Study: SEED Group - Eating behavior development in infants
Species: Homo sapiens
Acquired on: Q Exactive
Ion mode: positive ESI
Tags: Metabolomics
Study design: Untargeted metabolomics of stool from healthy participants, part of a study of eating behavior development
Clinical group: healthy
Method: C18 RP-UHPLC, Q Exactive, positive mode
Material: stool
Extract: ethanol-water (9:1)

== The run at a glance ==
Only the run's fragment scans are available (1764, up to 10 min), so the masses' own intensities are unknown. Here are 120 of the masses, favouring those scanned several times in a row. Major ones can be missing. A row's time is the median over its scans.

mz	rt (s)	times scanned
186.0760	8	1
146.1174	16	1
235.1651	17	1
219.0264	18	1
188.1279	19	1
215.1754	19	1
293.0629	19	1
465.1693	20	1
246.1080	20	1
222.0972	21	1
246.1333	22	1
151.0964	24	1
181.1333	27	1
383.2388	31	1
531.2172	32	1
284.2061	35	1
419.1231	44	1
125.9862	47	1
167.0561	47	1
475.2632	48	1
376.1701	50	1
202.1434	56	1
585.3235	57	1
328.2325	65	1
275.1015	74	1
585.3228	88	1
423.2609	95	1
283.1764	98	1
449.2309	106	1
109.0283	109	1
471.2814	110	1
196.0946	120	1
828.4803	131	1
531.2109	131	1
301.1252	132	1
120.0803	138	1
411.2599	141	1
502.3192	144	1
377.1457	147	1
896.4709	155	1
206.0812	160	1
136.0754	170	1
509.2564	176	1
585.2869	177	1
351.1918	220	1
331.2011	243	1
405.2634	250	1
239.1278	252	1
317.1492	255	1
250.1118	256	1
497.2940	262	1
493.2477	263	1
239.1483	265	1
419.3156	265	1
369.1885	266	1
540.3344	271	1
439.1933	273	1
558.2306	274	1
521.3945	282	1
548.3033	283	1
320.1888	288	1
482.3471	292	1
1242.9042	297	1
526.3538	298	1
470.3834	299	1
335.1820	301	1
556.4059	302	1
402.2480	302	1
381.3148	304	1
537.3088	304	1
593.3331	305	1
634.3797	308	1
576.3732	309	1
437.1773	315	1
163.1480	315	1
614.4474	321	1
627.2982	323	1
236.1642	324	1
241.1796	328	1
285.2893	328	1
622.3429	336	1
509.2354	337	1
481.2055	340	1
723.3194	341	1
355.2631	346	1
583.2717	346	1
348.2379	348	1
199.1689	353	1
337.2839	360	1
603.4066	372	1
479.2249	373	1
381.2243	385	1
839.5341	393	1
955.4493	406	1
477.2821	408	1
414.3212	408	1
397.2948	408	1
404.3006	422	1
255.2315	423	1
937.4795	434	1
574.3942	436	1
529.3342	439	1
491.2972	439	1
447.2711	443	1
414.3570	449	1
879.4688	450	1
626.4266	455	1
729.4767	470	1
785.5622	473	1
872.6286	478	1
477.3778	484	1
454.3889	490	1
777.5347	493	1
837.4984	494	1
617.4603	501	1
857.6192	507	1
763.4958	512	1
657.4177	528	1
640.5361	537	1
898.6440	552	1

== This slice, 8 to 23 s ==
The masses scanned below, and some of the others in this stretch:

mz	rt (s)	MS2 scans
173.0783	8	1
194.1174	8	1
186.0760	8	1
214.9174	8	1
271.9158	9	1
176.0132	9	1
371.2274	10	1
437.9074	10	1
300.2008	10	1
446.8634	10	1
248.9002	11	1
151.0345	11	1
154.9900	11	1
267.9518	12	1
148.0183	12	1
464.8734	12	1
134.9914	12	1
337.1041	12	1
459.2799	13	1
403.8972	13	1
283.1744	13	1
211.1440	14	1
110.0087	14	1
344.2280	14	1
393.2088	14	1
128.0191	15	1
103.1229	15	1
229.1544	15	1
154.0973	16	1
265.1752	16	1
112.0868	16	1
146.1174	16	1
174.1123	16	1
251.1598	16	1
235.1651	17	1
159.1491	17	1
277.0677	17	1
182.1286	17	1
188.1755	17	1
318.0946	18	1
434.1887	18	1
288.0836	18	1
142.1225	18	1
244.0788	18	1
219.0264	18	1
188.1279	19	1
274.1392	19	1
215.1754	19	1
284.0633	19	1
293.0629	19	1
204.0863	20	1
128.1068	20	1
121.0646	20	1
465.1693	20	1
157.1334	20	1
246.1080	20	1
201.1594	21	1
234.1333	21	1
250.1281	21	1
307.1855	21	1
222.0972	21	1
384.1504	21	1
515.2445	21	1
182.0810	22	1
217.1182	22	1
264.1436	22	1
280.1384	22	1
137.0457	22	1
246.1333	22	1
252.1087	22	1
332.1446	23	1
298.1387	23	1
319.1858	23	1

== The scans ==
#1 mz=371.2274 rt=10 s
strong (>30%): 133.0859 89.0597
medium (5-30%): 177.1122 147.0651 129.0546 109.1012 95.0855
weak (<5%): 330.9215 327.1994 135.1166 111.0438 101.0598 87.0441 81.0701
[M+H]+ of C16H34O9, probably Octaethylene glycol, OCCOCCOCCOCCOCCOCCOCCOCCO. (p = 0.88). Class: Organooxygen compounds.
Annotated peaks: 177.1122: C8H17O4+ from *CCOCCOCCOCCO; 147.0651: C6H11O4+; 129.0546: C6H9O3+; 109.1012: C8H13+; 101.0598: C5H9O2+; 95.0855: C7H11+; 89.0597: C4H9O2+ from *CCOCCO; 81.0701: C6H9+
Structure candidates for C16H34O9 [M+H]+, most likely first: 88% Octaethylene glycol, OCCOCCOCCOCCOCCOCCOCCOCCO; 12% other

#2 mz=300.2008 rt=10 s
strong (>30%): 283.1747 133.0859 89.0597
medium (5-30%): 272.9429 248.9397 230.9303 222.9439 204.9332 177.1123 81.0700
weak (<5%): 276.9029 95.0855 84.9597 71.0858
[M+NH4]+ of C12H26O7, probably Hexaethylene glycol, OCCOCCOCCOCCOCCOCCO. (p = 0.89). Class: Organooxygen compounds.
Annotated peaks: 283.1747: C12H27O7+ loss of NH3; 95.0855: C7H11+; 89.0597: C4H9O2+ from *CCOCCO; 81.0700: C6H9+; 71.0858: C5H11+
Structure candidates for C12H26O7 [M+NH4]+, most likely first: 89% Hexaethylene glycol, OCCOCCOCCOCCOCCOCCO; 11% other

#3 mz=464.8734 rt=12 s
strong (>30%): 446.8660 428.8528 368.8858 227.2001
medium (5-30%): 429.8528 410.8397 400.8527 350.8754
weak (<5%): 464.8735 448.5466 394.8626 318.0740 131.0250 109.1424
Likely inorganic or metal-containing ion. (p = 0.80)

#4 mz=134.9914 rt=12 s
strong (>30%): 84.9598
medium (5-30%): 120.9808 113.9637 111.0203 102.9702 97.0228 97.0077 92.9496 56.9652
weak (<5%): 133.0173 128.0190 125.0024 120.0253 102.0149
Likely inorganic or metal-containing ion. This scan alone may not settle the call. (p = 0.78)

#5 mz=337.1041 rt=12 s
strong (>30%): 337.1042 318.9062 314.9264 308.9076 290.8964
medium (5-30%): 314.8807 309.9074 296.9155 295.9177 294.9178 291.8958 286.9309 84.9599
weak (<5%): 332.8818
The ion is C18H18NaO5+. Another ion of the same compound would help confirm this. Much of the strong signal is not assigned to this ion.

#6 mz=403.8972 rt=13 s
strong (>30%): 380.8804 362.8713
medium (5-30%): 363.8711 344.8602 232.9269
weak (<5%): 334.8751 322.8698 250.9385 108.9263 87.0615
Likely inorganic or metal-containing ion. (p = 0.80)

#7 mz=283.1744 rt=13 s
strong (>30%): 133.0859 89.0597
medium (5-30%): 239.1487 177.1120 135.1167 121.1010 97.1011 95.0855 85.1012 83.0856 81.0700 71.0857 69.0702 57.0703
Appears at about the same time as scan 2, and the two masses fit one molecule, C12H26O7, as [M+NH4]+ there and [M+H]+ here. Tentatively Hexaethylene glycol, OCCOCCOCCOCCOCCOCCO (C12H26O7, [M+H]+). (p = 0.64). Class: Organooxygen compounds.
Annotated peaks: 239.1487: C10H23O6+ loss of C2H4O; 177.1120: C8H17O4+; 135.1167: C10H15+; 121.1010: C9H13+; 97.1011: C7H13+; 95.0855: C7H11+; 89.0597: C4H9O2+; 85.1012: C6H13+; 83.0856: C6H11+; 81.0700: C6H9+; 71.0857: C5H11+; 69.0702: C5H9+; 57.0703: C4H9+
Structure candidates for C12H26O7 [M+H]+, most likely first: 64% Hexaethylene glycol, OCCOCCOCCOCCOCCOCCO; 36% other

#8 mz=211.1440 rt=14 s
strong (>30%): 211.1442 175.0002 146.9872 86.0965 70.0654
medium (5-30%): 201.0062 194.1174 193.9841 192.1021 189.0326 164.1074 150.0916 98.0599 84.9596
The ion is C11H19N2O2+.

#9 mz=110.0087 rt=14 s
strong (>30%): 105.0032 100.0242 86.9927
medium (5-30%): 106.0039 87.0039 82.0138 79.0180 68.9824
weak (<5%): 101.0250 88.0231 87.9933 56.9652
Probably not a sample metabolite as such: magnesium adduct ion, MgC3H4NO2+. (p = 0.96)

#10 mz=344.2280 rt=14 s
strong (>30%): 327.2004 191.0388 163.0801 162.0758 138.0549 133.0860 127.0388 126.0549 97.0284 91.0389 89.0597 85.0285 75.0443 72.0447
Ion formula probably C14H34NO8+. (p = 0.89).
Annotated peaks: 327.2004: C14H31O8+ loss of NH3; 162.0758: C6H12NO4+; 127.0388: C6H7O3+; 97.0284: C5H5O2+; 91.0389: C3H7O3+; 89.0597: C4H9O2+; 85.0285: C4H5O2+; 75.0443: C3H7O2+

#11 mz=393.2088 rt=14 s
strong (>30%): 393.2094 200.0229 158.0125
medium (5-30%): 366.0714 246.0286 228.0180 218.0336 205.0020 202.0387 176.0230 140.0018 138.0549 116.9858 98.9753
Comes out with scan 1, and the two masses fit one molecule, C16H34O9, as [M+H]+ there and [M+Na]+ here. So this ion is probably C16H34NaO9+.

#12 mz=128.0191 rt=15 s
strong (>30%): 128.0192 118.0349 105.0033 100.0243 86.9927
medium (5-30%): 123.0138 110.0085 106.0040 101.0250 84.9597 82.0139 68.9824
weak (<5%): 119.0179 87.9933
Probably not a sample metabolite as such: magnesium adduct ion, MgC3H6NO3+. (p = 0.73)

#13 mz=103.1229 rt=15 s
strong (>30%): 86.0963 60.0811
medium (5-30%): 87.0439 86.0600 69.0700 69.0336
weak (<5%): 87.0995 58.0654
Tentatively Cadaverine, NCCCCCN (C5H14N2, [M+H]+). (p = 0.68). Class: Organonitrogen compounds.
Annotated peaks: 86.0963: C5H12N+ loss of NH3; 60.0811: C3H10N+ loss of C2H5N
Structure candidates for C5H14N2 [M+H]+, most likely first: 68% Cadaverine, NCCCCCN; 32% other

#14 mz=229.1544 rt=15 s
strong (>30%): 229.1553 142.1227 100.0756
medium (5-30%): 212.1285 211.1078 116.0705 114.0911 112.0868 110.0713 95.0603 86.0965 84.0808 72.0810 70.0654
The ion is C11H21N2O3+. (p = 0.98).
Annotated peaks: 229.1553: C11H21N2O3+ (precursor); 212.1285: C11H18NO3+ loss of NH3; 142.1227: C8H16NO+ loss of C3H5NO2; 116.0705: C5H10NO2+; 114.0911: C6H12NO+; 100.0756: C5H10NO+; 95.0603: C5H7N2+; 86.0965: C5H12N+; 84.0808: C5H10N+; 72.0810: C4H10N+; 70.0654: C4H8N+

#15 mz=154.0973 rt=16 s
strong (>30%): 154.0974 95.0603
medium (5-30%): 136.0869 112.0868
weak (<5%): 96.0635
The ion is C7H12N3O+. (p = 1.00).
Annotated peaks: 154.0974: C7H12N3O+ (precursor); 136.0869: C7H10N3+ loss of H2O; 112.0868: C5H10N3+ loss of C2H2O; 95.0603: C5H7N2+ loss of C2H5NO

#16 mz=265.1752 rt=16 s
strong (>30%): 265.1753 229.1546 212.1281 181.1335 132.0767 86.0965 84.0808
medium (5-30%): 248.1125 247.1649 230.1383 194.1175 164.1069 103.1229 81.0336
C11H25N2O5+; most likely C11H24N2O5 as [M+H]+. No structure assigned. (p = 0.97). Class: Organooxygen compounds.
Annotated peaks: 265.1753: C11H25N2O5+ (precursor); 247.1649: C11H23N2O4+ loss of H2O; 230.1383: C11H20NO4+ loss of H2O + NH3; 229.1546: C11H21N2O3+ loss of 2 H2O; 212.1281: C11H18NO3+ loss of 2 H2O + NH3; 194.1175: C11H16NO2+; 181.1335: C10H17N2O+; 164.1069: C10H14NO+; 103.1229: C5H15N2+; 86.0965: C5H12N+; 84.0808: C5H10N+; 81.0336: C5H5O+
Structure candidates for C11H24N2O5 [M+H]+, most likely first: 13% NCCCCCNCC(=O)C(O)C(O)C(O)CO (in silico); 3% NCCCCCNC(C=O)C(O)C(O)C(O)CO (in silico); 84% other

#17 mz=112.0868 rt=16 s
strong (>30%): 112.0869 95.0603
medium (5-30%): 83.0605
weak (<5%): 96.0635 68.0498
The ion is C5H10N3+. (p = 1.00). Class: Organonitrogen compounds. Possibly formed in the source.
Annotated peaks: 112.0869: C5H10N3+ (precursor); 95.0603: C5H7N2+ loss of NH3; 83.0605: C4H7N2+ loss of CH3N

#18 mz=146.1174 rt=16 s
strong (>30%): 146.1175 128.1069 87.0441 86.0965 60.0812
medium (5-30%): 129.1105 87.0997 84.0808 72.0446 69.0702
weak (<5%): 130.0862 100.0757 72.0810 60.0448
The ion is C7H16NO2+. (p = 1.00).
Annotated peaks: 146.1175: C7H16NO2+ (precursor); 128.1069: C7H14NO+ loss of H2O; 87.0441: C4H7O2+ loss of C3H9N; 86.0965: C5H12N+ loss of C2H4O2; 84.0808: C5H10N+ loss of C2H6O2; 72.0446: C3H6NO+ loss of C4H10O; 69.0702: C5H9+ loss of C2H7NO2; 60.0812: C3H10N+ loss of C4H6O2; 60.0448: C2H6NO+ loss of C5H10O

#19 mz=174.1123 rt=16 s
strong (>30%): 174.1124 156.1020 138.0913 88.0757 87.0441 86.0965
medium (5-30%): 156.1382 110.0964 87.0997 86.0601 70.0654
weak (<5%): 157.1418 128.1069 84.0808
C8H16NO3+; most likely C8H15NO3 as [M+H]+. No structure assigned. (p = 0.88).
Annotated peaks: 174.1124: C8H16NO3+ (precursor); 156.1020: C8H14NO2+ loss of H2O; 138.0913: C8H12NO+ loss of 2 H2O; 110.0964: C7H12N+ loss of CH2O2 + H2O; 88.0757: C4H10NO+ loss of C4H6O2; 87.0441: C4H7O2+ loss of C4H9NO; 86.0965: C5H12N+ loss of C3H4O3; 86.0601: C4H8NO+ loss of C4H8O2; 70.0654: C4H8N+

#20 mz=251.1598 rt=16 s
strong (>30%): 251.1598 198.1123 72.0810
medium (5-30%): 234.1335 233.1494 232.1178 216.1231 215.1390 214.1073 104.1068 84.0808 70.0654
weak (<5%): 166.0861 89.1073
C10H23N2O5+; most likely C10H22N2O5 as [M+H]+. No structure assigned. (p = 0.98). Class: Organooxygen compounds.
Annotated peaks: 251.1598: C10H23N2O5+ (precursor); 234.1335: C10H20NO5+ loss of NH3; 233.1494: C10H21N2O4+ loss of H2O; 216.1231: C10H18NO4+ loss of H2O + NH3; 215.1390: C10H19N2O3+ loss of 2 H2O; 198.1123: C10H16NO3+ loss of 2 H2O + NH3; 166.0861: C9H12NO2+; 104.1068: C5H14NO+; 84.0808: C5H10N+; 72.0810: C4H10N+; 70.0654: C4H8N+
Structure candidates for C10H22N2O5 [M+H]+, most likely first: 5% NCCCCNCC(=O)C(O)C(O)C(O)CO (in silico); 4% NCCCCNC1C(O)OC(CO)C(O)C1O (in silico); 4% NCCCCNCC1(O)OC(CO)C(O)C1O (in silico); 3% NCCCCNC(C=O)C(O)C(O)C(O)CO (in silico); 84% other

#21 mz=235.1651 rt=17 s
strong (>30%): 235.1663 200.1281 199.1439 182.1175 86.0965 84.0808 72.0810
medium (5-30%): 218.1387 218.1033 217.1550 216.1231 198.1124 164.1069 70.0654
C10H23N2O4+; most likely C10H22N2O4 as [M+H]+. No structure assigned. (p = 0.93).
Annotated peaks: 235.1663: C10H23N2O4+ (precursor); 218.1387: C10H20NO4+ loss of NH3; 217.1550: C10H21N2O3+ loss of H2O; 200.1281: C10H18NO3+ loss of H2O + NH3; 199.1439: C10H19N2O2+ loss of 2 H2O; 182.1175: C10H16NO2+ loss of 2 H2O + NH3; 164.1069: C10H14NO+; 86.0965: C5H12N+; 84.0808: C5H10N+; 72.0810: C4H10N+; 70.0654: C4H8N+

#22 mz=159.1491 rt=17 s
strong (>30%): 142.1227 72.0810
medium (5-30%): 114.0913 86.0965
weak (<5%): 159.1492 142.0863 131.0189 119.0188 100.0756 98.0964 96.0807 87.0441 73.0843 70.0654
C8H19N2O+; most likely C8H18N2O as [M+H]+. No structure assigned. (p = 0.94).
Annotated peaks: 159.1492: C8H19N2O+ (precursor); 142.1227: C8H16NO+ loss of NH3; 114.0913: C6H12NO+ loss of C2H7N; 86.0965: C5H12N+ loss of C3H7NO; 72.0810: C4H10N+ loss of C4H9NO; 70.0654: C4H8N+ loss of C4H11NO
Structure candidates for C8H18N2O [M+H]+, most likely first: 23% C3:0 Cadaverine, CCC(=O)NCCCCCN; 77% other

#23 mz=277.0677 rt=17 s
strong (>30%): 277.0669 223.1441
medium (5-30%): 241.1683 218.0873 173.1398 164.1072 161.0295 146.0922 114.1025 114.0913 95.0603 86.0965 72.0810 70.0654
By mass alone: 146.0922 C5H12N3O2+, 114.1025 C5H12N3+, 114.0913 C6H12NO+, 95.0603 C5H7N2+, 86.0965 C5H12N+, 72.0810 C4H10N+, 70.0654 C4H8N+. Often a marker: 86.0965 (leucine or isoleucine immonium), 70.0654 (proline immonium); isomers are possible.

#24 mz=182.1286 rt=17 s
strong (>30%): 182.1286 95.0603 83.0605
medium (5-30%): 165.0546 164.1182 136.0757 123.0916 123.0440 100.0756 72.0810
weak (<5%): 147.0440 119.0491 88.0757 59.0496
C9H16N3O+; most likely C9H15N3O as [M+H]+. No structure assigned. (p = 0.99).
Annotated peaks: 182.1286: C9H16N3O+ (precursor); 164.1182: C9H14N3+ loss of H2O; 136.0757: C8H10NO+ loss of CH6N2; 123.0916: C7H11N2+ loss of C2H5NO; 100.0756: C5H10NO+ loss of C4H6N2; 95.0603: C5H7N2+ loss of C4H9NO; 88.0757: C4H10NO+ loss of C5H6N2; 83.0605: C4H7N2+ loss of C5H9NO; 72.0810: C4H10N+; 59.0496: C3H7O+

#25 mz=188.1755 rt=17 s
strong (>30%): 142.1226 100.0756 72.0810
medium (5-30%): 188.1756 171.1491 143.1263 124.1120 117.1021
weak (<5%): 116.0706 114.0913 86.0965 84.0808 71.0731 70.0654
C9H22N3O+; most likely C9H21N3O as [M+H]+. No structure assigned. This scan alone may not settle the call. (p = 0.92).
Annotated peaks: 188.1756: C9H22N3O+ (precursor); 171.1491: C9H19N2O+ loss of NH3; 142.1226: C8H16NO+ loss of CH6N2; 124.1120: C8H14N+; 117.1021: C5H13N2O+ loss of C4H9N; 100.0756: C5H10NO+ loss of C4H12N2; 72.0810: C4H10N+; 70.0654: C4H8N+
Structure candidates for C9H21N3O [M+H]+, most likely first: 26% N1-Acetylspermidine, CC(=O)NCCCNCCCCN; 74% other

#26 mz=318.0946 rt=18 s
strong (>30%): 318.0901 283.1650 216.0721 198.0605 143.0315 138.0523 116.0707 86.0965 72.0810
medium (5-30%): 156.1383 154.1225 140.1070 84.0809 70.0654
By mass alone: 140.1070 C8H14NO+, 116.0707 C5H10NO2+, 86.0965 C5H12N+, 84.0809 C5H10N+, 72.0810 C4H10N+, 70.0654 C4H8N+. Often a marker: 86.0965 (leucine or isoleucine immonium), 84.0809 (lysine or pipecolate immonium), 70.0654 (proline immonium); isomers are possible.

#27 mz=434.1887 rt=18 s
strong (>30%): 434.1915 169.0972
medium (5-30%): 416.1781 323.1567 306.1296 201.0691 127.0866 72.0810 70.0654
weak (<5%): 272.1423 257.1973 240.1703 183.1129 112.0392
C17H32N5O4S2+; most likely C17H31N5O4S2 as [M+H]+. No structure assigned. (p = 0.87). Class: Carboxylic acids and derivatives.
Annotated peaks: 434.1915: C17H32N5O4S2+ (precursor); 416.1781: C17H30N5O3S2+ loss of H2O; 323.1567: C12H27N4O2S2+; 306.1296: C12H24N3O2S2+; 272.1423: C12H22N3O2S+; 257.1973: C12H25N4O2+; 240.1703: C12H22N3O2+; 183.1129: C9H15N2O2+; 169.0972: C8H13N2O2+; 127.0866: C6H11N2O+; 112.0392: C5H6NO2+; 72.0810: C4H10N+; 70.0654: C4H8N+

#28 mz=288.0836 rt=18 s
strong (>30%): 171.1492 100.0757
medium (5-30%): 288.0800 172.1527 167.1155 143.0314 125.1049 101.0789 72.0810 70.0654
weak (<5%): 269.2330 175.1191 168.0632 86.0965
Ion formula probably C10H19KNO6+. Another ion of the same compound would help confirm this. (p = 0.68).
Annotated peaks: 100.0757: C5H10NO+; 86.0965: C5H12N+; 72.0810: C4H10N+; 70.0654: C4H8N+

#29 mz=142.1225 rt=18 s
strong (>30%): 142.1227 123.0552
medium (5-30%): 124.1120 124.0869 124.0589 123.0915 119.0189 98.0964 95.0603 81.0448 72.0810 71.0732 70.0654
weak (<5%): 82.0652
Appears at about the same time as scan 22, and together they fit one molecule, C8H18N2O, as [M+H]+ there and [M+H-NH3]+ here. That would make the ion C8H16NO+.

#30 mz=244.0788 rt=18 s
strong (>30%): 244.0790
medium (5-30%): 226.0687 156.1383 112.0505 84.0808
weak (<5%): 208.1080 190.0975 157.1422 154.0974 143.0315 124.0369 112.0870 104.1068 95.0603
C8H15NNaO6+; most likely C8H15NO6 as [M+Na]+. No structure assigned.

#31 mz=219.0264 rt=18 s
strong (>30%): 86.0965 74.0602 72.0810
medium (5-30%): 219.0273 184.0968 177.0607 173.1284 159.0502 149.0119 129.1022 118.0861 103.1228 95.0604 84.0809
By mass alone: 74.0602 C3H8NO+.

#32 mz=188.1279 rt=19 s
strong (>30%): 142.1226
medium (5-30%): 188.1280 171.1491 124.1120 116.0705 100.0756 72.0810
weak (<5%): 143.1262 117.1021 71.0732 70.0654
C9H18NO3+; most likely C9H17NO3 as [M+H]+. No structure assigned. (p = 0.96). Class: Carboxylic acids and derivatives.
Annotated peaks: 188.1280: C9H18NO3+ (precursor); 142.1226: C8H16NO+ loss of CH2O2; 124.1120: C8H14N+ loss of CH2O2 + H2O; 116.0705: C5H10NO2+ loss of C4H8O; 100.0756: C5H10NO+ loss of C4H8O2; 72.0810: C4H10N+; 70.0654: C4H8N+
Structure candidates for C9H17NO3 [M+H]+, most likely first: 15% CC(=O)C(C)NC(C(=O)O)C(C)C (in silico); 5% CCC(=O)CNC(C(=O)O)C(C)C (in silico); 80% other

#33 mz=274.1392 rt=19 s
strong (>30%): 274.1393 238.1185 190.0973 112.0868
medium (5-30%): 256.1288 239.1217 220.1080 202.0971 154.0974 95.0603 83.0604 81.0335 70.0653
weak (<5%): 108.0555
C11H20N3O5+; most likely C11H19N3O5 as [M+H]+. No structure assigned. (p = 0.99).
Annotated peaks: 274.1393: C11H20N3O5+ (precursor); 256.1288: C11H18N3O4+ loss of H2O; 238.1185: C11H16N3O3+ loss of 2 H2O; 220.1080: C11H14N3O2+ loss of 3 H2O; 202.0971: C11H12N3O+; 190.0973: C10H12N3O+; 154.0974: C7H12N3O+; 112.0868: C5H10N3+; 108.0555: C5H6N3+; 95.0603: C5H7N2+; 83.0604: C4H7N2+; 81.0335: C5H5O+; 70.0653: C4H8N+
Structure candidates for C11H19N3O5 [M+H]+, most likely first: 8% O=CC(NCCc1c[nH]cn1)C(O)C(O)C(O)CO (in silico); 5% O=C(CNCCc1cnc[nH]1)C(O)C(O)C(O)CO (in silico); 87% other

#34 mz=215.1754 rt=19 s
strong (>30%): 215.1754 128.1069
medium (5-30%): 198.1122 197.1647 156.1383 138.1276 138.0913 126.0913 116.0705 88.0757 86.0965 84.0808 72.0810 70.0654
C11H23N2O2+; most likely C11H22N2O2 as [M+H]+. No structure assigned. (p = 0.94). Class: Carboxylic acids and derivatives.
Annotated peaks: 215.1754: C11H23N2O2+ (precursor); 197.1647: C11H21N2O+ loss of H2O; 156.1383: C9H18NO+ loss of C2H5NO; 138.1276: C9H16N+ loss of C2H7NO2; 138.0913: C8H12NO+; 128.1069: C7H14NO+ loss of C4H9NO; 126.0913: C7H12NO+ loss of C4H11NO; 116.0705: C5H10NO2+ loss of C6H13N; 88.0757: C4H10NO+; 86.0965: C5H12N+; 84.0808: C5H10N+; 72.0810: C4H10N+; 70.0654: C4H8N+
Structure candidates for C11H22N2O2 [M+H]+, most likely first: 9% CCCC(=O)NCCCCCNC(C)=O (in silico); 3% CC(=O)NCCCCCNC(C)C(C)=O (in silico); 88% other

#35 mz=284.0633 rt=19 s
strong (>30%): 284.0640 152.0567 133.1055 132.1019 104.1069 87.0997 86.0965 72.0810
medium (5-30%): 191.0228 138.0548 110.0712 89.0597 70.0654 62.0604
By mass alone: 138.0548 C7H8NO2+, 132.1019 C6H14NO2+, 110.0712 C5H8N3+, 104.1069 C5H14NO+, 89.0597 C4H9O2+, 72.0810 C4H10N+, 70.0654 C4H8N+, 62.0604 C2H8NO+. Often a marker: 110.0712 (histidine immonium), 104.1069 (choline), 89.0597 (polyethylene glycol unit); isomers are possible.

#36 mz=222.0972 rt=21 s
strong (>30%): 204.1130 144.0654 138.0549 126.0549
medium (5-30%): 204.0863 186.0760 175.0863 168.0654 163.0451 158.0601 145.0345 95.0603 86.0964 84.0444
Comes out with scan 30, and together they fit one molecule, C8H15NO6, as [M+Na]+ there and [M+H]+ here. Tentatively N-acetylglucosamine, CC(=O)NC1C(O)OC(CO)C(O)C1O or a related isomer (C8H15NO6, [M+H]+). (p = 0.59). Class: Organooxygen compounds.
Annotated peaks: 204.0863: C8H14NO5+ loss of H2O; 186.0760: C8H12NO4+ loss of 2 H2O; 168.0654: C8H10NO3+ loss of 3 H2O; 144.0654: C6H10NO3+ loss of C2H6O3; 138.0549: C7H8NO2+; 126.0549: C6H8NO2+; 86.0964: C5H12N+; 84.0444: C4H6NO+
Structure candidates for C8H15NO6 [M+H]+, most likely first: 35% N-acetylglucosamine, CC(=O)NC1C(O)OC(CO)C(O)C1O; 11% N-Acetyl-D-Mannosamine, CC(=O)NC(C=O)C(O)C(O)C(O)CO; 5% CC(=O)NC1C(O)C(O)OC(CO)C1O; 49% other

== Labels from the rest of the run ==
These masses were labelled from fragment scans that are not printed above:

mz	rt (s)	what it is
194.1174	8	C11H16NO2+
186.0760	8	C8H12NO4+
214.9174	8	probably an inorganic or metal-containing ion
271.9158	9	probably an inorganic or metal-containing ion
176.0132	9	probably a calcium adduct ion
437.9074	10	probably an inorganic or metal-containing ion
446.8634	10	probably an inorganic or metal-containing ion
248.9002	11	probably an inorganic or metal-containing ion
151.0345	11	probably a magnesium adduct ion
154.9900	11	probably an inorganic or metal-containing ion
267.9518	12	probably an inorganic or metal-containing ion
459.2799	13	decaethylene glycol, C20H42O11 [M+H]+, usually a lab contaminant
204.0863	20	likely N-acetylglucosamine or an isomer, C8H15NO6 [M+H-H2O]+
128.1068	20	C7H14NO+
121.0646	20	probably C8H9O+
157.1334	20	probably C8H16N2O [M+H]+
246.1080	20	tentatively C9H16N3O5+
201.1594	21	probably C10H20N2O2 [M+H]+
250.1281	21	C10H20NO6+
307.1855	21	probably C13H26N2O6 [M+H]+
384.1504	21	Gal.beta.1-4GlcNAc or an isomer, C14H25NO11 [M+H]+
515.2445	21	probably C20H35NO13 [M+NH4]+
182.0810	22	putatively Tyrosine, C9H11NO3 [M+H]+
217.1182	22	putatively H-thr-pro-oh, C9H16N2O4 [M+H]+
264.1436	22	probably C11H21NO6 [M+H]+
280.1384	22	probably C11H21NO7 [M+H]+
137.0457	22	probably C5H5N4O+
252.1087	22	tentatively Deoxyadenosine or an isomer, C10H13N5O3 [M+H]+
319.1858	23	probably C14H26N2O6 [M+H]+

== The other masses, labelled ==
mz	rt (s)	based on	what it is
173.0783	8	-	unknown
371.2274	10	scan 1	likely Octaethylene glycol, C16H34O9 [M+H]+, usually a lab contaminant
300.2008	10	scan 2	likely Hexaethylene glycol, C12H26O7 [M+NH4]+, usually a lab contaminant
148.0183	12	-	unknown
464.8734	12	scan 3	probably an inorganic or metal-containing ion
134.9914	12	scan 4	probably an inorganic or metal-containing ion
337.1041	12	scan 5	probably C18H18NaO5+ (the spectrum may be mixed)
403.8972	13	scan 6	probably an inorganic or metal-containing ion
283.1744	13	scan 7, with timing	probably [M+H]+ of the molecule that gives 300.2008 (likely Hexaethylene glycol), usually a lab contaminant
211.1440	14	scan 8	probably C11H19N2O2+
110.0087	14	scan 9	probably a magnesium adduct ion
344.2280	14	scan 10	tentatively C14H34NO8+
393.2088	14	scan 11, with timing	probably [M+Na]+ of the molecule that gives 371.2274 (likely Octaethylene glycol), usually a lab contaminant
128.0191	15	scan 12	probably a magnesium adduct ion
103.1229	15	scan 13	tentatively Cadaverine, C5H14N2 [M+H]+
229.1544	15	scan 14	C11H21N2O3+
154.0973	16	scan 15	C7H12N3O+
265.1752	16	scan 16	probably C11H24N2O5 [M+H]+
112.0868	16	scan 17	C5H10N3+
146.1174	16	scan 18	C7H16NO2+
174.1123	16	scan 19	probably C8H15NO3 [M+H]+
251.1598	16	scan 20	probably C10H22N2O5 [M+H]+
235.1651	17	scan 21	probably C10H22N2O4 [M+H]+
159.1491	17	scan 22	probably C8H18N2O [M+H]+
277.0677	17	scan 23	unknown
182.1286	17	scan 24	probably C9H15N3O [M+H]+
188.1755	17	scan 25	probably C9H21N3O [M+H]+
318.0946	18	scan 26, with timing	probably [M+K]+ of the molecule that gives 280.1384 (C11H21NO7)
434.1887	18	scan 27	probably C17H31N5O4S2 [M+H]+
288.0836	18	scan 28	tentatively C10H19KNO6+
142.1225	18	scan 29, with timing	probably [M+H-NH3]+ of the molecule that gives 159.1491 (C8H18N2O)
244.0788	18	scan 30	probably C8H15NO6 [M+Na]+
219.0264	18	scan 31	unknown
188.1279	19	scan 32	probably C9H17NO3 [M+H]+
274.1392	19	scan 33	probably C11H19N3O5 [M+H]+
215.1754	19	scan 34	probably C11H22N2O2 [M+H]+
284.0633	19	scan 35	unknown
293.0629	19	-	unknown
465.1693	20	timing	probably [2M+Na]+ of the molecule that gives 204.0863 (likely N-acetylglucosamine or an isomer)
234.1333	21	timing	probably [M+H-NH3]+ of the molecule that gives 251.1598 (C10H22N2O5)
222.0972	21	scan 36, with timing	probably [M+H]+ of the molecule that gives 204.0863 (likely N-acetylglucosamine or an isomer)
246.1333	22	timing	probably [M+H-H2O]+ of the molecule that gives 264.1436 (C11H21NO6)
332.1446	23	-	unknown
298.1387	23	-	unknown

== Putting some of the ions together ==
- At 10 s, 2 masses probably come from one molecule, likely Octaethylene glycol (C16H34O9), usually a lab contaminant: 371.2274 [M+H]+ and 393.2088 [M+Na]+.
- At 10 s, 2 masses probably come from one molecule, likely Hexaethylene glycol (C12H26O7), usually a lab contaminant: 300.2008 [M+NH4]+ and 283.1744 [M+H]+.
- At 16 s, 2 masses probably come from one molecule, C10H22N2O5: 251.1598 [M+H]+ and 234.1333 [M+H-NH3]+.
- At 17 s, 2 masses probably come from one molecule, C8H18N2O: 159.1491 [M+H]+ and 142.1225 [M+H-NH3]+.
- At 20 s, 3 masses probably come from one molecule, likely N-acetylglucosamine or an isomer (C8H15NO6): 204.0863 [M+H-H2O]+, 222.0972 [M+H]+ and 465.1693 [2M+Na]+.
- At 22 s, 2 masses probably come from one molecule, C11H21NO6: 264.1436 [M+H]+ and 246.1333 [M+H-H2O]+.
- At 22 s, 2 masses probably come from one molecule, C11H21NO7: 280.1384 [M+H]+ and 318.0946 [M+K]+.